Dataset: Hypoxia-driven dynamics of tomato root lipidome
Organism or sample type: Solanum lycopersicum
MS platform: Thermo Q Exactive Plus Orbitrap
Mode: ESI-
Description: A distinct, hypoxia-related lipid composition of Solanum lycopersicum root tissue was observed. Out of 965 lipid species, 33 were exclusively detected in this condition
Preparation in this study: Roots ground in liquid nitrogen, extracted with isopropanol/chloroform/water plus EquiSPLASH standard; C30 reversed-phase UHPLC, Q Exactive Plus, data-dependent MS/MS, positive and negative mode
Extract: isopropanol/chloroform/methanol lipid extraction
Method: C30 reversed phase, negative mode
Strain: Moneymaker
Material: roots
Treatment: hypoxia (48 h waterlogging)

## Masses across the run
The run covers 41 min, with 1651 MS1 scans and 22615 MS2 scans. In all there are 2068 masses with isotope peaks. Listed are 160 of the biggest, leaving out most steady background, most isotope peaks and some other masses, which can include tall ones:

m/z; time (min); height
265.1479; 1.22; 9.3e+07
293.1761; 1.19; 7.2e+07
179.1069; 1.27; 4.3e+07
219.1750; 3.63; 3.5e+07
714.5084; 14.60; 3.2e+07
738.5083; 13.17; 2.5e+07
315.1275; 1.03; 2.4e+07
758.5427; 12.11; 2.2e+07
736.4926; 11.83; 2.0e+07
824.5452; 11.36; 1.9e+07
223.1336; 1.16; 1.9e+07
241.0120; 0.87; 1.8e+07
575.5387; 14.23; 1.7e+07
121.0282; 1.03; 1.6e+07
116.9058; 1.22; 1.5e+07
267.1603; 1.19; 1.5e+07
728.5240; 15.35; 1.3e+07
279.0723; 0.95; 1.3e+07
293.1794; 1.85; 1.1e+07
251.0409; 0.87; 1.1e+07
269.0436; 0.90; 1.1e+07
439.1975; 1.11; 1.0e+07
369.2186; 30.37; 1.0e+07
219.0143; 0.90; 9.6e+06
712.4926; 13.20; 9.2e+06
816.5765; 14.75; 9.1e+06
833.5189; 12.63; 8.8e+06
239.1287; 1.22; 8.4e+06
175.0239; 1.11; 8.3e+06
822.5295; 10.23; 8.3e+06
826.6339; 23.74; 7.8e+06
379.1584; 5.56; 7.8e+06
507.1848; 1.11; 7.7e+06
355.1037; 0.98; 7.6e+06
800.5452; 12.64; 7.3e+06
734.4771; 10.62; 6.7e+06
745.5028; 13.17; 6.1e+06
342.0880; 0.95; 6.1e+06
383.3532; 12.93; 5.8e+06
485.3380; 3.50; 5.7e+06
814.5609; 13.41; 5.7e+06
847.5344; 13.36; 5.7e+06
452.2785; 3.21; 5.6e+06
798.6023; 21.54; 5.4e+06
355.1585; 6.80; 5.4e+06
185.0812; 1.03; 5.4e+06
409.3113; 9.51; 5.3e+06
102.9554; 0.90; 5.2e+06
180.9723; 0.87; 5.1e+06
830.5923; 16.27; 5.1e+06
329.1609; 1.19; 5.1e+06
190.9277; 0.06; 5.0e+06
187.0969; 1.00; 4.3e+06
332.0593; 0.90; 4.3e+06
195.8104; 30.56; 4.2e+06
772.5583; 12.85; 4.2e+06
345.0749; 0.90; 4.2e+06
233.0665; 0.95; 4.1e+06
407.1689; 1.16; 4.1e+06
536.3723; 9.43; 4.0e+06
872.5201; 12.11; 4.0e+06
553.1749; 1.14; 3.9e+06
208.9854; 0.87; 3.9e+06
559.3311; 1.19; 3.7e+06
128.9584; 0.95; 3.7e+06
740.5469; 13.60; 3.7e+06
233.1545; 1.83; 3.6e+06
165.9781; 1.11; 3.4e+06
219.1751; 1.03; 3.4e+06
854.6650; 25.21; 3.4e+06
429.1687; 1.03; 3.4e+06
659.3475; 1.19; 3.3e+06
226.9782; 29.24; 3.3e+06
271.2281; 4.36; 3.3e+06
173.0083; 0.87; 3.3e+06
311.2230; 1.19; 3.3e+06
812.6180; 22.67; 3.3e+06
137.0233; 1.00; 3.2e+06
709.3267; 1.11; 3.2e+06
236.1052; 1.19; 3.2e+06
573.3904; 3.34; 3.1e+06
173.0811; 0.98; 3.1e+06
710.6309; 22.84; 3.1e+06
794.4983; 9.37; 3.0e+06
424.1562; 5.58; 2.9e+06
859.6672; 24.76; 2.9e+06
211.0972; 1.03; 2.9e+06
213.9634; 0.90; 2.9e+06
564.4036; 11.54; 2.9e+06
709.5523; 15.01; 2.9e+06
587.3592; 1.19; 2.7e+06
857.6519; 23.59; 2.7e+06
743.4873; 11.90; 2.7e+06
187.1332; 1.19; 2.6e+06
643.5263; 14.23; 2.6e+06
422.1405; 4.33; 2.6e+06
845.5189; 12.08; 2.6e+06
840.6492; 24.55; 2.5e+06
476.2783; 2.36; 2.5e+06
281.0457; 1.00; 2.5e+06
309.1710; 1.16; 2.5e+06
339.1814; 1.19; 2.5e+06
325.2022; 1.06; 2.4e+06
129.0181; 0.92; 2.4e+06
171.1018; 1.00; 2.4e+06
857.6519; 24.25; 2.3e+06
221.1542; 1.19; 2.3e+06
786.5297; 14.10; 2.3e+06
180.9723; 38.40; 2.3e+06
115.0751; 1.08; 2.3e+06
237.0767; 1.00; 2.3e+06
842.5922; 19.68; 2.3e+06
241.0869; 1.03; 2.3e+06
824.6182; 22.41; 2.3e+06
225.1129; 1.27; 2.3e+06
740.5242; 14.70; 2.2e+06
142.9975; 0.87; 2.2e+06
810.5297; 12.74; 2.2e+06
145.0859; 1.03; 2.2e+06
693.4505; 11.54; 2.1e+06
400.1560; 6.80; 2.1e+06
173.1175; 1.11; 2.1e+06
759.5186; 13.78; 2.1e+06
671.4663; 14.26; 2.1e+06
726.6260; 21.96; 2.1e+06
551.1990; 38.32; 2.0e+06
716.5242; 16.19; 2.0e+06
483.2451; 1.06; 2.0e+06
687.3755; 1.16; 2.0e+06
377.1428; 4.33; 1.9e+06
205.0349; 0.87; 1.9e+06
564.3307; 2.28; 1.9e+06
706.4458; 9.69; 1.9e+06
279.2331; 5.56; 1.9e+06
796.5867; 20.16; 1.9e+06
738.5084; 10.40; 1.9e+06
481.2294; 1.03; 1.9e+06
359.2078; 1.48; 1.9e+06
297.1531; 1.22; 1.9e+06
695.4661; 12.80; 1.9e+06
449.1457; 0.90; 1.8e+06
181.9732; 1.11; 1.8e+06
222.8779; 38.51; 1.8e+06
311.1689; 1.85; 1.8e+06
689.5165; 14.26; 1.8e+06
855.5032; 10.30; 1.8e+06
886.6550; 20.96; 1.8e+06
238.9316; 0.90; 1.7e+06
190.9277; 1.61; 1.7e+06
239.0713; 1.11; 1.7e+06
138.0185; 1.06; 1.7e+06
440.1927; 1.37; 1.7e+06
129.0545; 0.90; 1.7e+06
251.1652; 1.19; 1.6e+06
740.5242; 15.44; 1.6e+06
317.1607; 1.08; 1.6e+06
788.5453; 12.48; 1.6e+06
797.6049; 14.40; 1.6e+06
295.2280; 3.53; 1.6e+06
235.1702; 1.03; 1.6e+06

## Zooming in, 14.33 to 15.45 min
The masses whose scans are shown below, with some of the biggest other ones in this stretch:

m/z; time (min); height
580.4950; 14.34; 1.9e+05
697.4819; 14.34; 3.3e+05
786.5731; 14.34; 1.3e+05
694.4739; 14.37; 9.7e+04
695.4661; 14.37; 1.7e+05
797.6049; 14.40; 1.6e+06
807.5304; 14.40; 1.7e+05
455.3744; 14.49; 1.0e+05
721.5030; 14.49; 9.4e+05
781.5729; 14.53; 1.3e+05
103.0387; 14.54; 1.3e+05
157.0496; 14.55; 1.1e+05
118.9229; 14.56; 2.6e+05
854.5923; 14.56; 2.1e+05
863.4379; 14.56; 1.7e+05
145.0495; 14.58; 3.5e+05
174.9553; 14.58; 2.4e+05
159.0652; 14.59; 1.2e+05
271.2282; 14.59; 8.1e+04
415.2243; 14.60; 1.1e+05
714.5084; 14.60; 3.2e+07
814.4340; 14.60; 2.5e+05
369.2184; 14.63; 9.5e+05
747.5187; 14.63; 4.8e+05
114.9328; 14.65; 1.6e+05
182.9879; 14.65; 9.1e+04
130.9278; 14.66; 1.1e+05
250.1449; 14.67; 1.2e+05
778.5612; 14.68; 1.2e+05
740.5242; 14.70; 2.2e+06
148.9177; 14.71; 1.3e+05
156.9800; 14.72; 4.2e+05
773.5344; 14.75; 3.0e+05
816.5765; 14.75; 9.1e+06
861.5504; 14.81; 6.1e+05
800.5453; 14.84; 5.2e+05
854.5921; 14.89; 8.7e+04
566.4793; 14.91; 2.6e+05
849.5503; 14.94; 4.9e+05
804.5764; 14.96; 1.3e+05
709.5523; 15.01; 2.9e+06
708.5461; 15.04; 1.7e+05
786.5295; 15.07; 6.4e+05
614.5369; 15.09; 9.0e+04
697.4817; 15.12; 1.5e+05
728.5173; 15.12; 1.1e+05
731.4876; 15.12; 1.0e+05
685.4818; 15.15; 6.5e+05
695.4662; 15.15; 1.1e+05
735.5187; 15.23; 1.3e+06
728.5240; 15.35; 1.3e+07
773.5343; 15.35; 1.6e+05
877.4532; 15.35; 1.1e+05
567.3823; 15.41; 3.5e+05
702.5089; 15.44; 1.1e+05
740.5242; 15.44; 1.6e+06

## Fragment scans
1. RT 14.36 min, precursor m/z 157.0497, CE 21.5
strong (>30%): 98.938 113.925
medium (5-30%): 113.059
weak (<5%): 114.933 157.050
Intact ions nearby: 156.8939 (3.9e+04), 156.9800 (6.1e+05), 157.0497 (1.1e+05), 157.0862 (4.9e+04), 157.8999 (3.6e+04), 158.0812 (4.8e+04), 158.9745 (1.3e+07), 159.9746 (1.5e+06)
Reads as inorganic or metal-containing ion. (p = 0.80) The spectrum may be mixed.

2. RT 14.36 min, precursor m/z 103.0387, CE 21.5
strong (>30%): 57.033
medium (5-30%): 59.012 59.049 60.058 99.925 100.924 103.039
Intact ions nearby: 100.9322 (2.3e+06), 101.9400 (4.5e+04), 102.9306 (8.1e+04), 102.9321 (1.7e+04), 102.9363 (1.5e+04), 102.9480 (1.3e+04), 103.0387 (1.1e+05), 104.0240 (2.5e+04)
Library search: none. No confident formula. Precursor loses CH2O2 to 57.033. The spectrum may be mixed.

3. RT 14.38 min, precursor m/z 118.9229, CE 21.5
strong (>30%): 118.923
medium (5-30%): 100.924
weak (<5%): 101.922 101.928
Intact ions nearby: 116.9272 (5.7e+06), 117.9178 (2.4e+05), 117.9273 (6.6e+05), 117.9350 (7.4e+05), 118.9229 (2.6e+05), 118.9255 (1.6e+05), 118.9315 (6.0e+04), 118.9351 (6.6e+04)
Reads as inorganic or metal-containing ion. (p = 0.80) The spectrum may be mixed.

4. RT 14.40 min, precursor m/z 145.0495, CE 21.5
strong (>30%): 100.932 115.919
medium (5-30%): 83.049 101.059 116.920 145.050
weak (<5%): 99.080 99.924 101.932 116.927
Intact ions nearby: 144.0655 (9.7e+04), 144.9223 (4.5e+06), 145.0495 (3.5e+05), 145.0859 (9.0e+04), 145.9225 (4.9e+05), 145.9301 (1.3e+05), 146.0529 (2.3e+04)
Reads as inorganic or metal-containing ion. (p = 0.80) The spectrum may be mixed.

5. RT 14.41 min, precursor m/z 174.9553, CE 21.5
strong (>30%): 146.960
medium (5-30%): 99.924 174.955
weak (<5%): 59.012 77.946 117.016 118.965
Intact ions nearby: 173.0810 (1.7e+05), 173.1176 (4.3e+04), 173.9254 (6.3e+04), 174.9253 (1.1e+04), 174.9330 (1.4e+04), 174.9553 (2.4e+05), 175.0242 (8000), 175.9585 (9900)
Reads as inorganic or metal-containing ion. (p = 0.80)

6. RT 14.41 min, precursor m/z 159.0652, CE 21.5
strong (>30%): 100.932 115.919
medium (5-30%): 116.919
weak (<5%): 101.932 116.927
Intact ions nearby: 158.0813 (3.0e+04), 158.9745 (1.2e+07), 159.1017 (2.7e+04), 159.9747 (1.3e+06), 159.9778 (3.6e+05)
Reads as inorganic or metal-containing ion. (p = 0.80) The spectrum may be mixed.

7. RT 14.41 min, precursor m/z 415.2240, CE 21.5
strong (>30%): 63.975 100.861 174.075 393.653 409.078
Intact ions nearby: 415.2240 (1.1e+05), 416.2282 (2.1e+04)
Ion formula probably C23H31N2O5-. Another ion of the same compound would help confirm this. Some main peaks are unassigned, so the spectrum may be mixed.

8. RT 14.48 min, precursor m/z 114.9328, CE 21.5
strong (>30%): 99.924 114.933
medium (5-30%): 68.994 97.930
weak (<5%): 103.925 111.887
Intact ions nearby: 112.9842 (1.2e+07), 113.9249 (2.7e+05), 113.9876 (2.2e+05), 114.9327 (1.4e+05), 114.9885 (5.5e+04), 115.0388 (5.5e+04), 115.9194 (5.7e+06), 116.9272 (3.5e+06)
Reads as inorganic or metal-containing ion. A better scan would help confirm this. (p = 0.78)

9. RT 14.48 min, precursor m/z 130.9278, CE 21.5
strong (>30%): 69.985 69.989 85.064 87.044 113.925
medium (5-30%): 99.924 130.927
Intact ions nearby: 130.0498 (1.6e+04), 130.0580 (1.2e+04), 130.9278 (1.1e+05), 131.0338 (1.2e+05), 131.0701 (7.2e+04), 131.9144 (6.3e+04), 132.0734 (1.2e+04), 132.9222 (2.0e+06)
Reads as inorganic or metal-containing ion. (p = 0.80) The spectrum may be mixed.

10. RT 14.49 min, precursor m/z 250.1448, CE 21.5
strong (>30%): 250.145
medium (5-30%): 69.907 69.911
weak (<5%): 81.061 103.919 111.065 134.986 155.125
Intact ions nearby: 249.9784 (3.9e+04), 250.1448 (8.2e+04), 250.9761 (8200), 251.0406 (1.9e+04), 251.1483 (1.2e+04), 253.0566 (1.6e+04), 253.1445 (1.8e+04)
Reads as inorganic or metal-containing ion. A better scan would help confirm this. (p = 0.78)

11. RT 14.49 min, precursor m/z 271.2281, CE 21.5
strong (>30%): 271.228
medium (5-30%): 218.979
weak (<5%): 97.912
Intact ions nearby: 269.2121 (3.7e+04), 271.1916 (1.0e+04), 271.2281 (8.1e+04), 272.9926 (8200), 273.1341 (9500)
Ion formula probably C16H31O3-. A better scan would help confirm this.

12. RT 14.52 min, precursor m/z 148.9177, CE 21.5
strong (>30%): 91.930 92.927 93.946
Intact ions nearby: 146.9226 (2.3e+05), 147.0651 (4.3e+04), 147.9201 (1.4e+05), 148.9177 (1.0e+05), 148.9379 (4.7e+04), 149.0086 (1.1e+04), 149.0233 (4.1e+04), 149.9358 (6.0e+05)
Reads as inorganic or metal-containing ion. A better scan would help confirm this. (p = 0.78)

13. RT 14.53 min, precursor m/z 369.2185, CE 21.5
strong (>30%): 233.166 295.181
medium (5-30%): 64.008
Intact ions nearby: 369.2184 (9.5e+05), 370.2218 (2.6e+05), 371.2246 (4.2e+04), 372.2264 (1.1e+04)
Ion formula probably C22H29N2O3-. (p = 0.52).
Annotated peaks: m/z 295.181 C19H23N2O- loss of C3H6O2; m/z 233.166 C14H21N2O-

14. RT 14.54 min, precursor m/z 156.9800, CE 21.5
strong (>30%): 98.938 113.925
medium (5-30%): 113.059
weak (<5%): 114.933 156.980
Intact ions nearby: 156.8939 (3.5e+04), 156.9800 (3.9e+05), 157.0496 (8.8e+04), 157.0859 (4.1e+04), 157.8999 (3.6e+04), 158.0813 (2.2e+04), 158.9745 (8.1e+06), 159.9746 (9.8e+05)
Reads as inorganic or metal-containing ion. (p = 0.80)

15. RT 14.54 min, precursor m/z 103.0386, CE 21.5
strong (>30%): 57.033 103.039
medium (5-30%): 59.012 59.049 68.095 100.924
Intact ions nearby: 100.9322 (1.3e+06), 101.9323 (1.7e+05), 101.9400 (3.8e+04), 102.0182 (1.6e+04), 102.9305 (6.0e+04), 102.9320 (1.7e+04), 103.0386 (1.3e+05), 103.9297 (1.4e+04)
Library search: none. No confident formula. Precursor loses CO2 to 59.049, CH2O2 to 57.033.

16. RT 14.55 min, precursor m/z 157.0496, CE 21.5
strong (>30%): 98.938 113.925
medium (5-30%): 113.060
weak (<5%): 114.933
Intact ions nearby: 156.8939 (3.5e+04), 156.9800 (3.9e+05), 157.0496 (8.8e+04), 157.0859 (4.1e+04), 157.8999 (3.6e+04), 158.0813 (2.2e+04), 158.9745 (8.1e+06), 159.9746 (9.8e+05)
Reads as inorganic or metal-containing ion. (p = 0.80) The spectrum may be mixed.

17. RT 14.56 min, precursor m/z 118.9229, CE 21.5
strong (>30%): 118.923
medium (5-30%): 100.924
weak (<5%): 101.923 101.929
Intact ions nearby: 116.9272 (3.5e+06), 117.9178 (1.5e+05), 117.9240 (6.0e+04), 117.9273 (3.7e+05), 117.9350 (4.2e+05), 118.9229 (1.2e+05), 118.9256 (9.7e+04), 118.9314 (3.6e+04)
Reads as inorganic or metal-containing ion. (p = 0.80) The spectrum may be mixed.

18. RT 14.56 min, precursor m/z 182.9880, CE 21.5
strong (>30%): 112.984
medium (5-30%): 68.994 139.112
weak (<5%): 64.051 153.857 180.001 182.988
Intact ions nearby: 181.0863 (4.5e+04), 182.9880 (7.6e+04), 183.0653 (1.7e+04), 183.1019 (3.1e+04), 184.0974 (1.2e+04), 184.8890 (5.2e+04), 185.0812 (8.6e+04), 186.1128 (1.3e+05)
Reads as inorganic or metal-containing ion. A better scan would help confirm this. (p = 0.78)

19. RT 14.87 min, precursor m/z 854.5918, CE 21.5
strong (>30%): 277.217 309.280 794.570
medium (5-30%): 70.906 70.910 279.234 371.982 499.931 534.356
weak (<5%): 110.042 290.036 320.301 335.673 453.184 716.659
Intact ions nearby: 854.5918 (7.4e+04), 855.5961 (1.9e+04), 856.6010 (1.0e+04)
The fragments point to phosphatidylcholine: PC 18:3_20:1, C46H84NO8P, [M+HCOO]-. Chain lengths come from the fragments; sn-positions and double-bond positions are open.
Annotated peaks: m/z 794.570 C45H81NO8P- loss of C2H4O2; m/z 534.356 C27H53NO7P-; m/z 453.184 C26H30O5P-; m/z 309.280 C20H37O2-; m/z 277.217 C18H29O2-

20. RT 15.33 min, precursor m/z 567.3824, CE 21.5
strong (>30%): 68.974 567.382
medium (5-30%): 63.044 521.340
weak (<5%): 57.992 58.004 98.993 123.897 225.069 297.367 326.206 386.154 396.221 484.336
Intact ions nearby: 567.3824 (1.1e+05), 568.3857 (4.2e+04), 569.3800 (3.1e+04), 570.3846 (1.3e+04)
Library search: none. Tentative formulas, best first: C33H56ClO5-, score 0.22. Precursor loses C2H6O to 521.340.

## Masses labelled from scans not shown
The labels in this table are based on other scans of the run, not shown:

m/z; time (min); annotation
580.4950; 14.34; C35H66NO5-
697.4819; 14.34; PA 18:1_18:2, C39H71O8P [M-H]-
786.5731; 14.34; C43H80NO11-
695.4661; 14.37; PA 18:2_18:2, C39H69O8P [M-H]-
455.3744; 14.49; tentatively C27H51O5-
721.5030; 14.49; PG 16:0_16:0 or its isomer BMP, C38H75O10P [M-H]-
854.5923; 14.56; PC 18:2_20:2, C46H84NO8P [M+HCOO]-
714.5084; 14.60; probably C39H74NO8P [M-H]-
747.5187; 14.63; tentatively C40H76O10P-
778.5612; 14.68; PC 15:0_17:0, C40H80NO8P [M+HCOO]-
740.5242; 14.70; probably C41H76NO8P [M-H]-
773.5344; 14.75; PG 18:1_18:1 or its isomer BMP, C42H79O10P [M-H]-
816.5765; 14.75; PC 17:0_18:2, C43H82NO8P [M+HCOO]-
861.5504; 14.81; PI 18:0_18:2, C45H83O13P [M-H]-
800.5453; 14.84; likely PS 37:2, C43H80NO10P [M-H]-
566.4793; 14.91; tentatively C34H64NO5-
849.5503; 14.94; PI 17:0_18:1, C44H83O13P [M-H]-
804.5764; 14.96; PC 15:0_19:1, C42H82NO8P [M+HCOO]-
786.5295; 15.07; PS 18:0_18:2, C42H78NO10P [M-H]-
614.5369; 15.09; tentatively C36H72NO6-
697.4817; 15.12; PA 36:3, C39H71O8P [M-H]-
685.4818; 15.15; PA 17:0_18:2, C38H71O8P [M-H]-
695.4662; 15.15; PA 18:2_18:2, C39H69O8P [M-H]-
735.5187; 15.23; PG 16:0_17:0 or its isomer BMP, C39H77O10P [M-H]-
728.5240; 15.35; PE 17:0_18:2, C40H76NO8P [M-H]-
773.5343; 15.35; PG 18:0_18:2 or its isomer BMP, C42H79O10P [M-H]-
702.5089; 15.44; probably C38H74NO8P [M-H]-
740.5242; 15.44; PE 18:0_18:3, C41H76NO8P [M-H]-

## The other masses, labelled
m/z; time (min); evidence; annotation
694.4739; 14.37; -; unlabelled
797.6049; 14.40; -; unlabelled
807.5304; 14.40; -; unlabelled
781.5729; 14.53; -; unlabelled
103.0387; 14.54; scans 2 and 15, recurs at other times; unlabelled (perhaps background, or a peak's tail)
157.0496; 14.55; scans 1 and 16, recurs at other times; probably an inorganic or metal-containing ion (perhaps background, or a peak's tail)
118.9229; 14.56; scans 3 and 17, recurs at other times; probably an inorganic or metal-containing ion (perhaps background, or a peak's tail)
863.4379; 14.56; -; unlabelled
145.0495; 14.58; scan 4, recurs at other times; probably an inorganic or metal-containing ion (perhaps background, or a peak's tail)
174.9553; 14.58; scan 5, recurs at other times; probably an inorganic or metal-containing ion (perhaps background, or a peak's tail)
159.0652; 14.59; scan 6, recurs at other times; probably an inorganic or metal-containing ion (perhaps background, or a peak's tail)
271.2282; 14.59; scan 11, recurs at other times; tentatively C16H31O3- (perhaps background, or a peak's tail)
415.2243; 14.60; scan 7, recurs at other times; tentatively C23H31N2O5- (the spectrum may be mixed) (perhaps background, or a peak's tail)
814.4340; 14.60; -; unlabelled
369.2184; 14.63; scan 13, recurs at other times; tentatively C22H29N2O3- (perhaps background, or a peak's tail)
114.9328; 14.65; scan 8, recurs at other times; probably an inorganic or metal-containing ion (perhaps background, or a peak's tail)
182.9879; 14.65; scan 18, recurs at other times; probably an inorganic or metal-containing ion (perhaps background, or a peak's tail)
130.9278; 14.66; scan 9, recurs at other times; probably an inorganic or metal-containing ion (perhaps background, or a peak's tail)
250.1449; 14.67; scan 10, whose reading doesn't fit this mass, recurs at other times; unlabelled (perhaps background, or a peak's tail)
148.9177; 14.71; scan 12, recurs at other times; probably an inorganic or metal-containing ion (perhaps background, or a peak's tail)
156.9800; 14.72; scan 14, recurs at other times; probably an inorganic or metal-containing ion (perhaps background, or a peak's tail)
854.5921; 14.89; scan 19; PC 18:3_20:1, C46H84NO8P [M+HCOO]-
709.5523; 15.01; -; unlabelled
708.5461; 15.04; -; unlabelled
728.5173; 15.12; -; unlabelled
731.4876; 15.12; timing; probably [M+HCOO]- of the molecule that gives 685.4818 (PA 17:0_18:2)
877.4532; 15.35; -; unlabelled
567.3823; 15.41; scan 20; unlabelled

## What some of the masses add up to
- At 15.15 min, 2 masses probably come from one molecule, PA 17:0_18:2 (C38H71O8P): 685.4818 [M-H]- and 731.4876 [M+HCOO]-.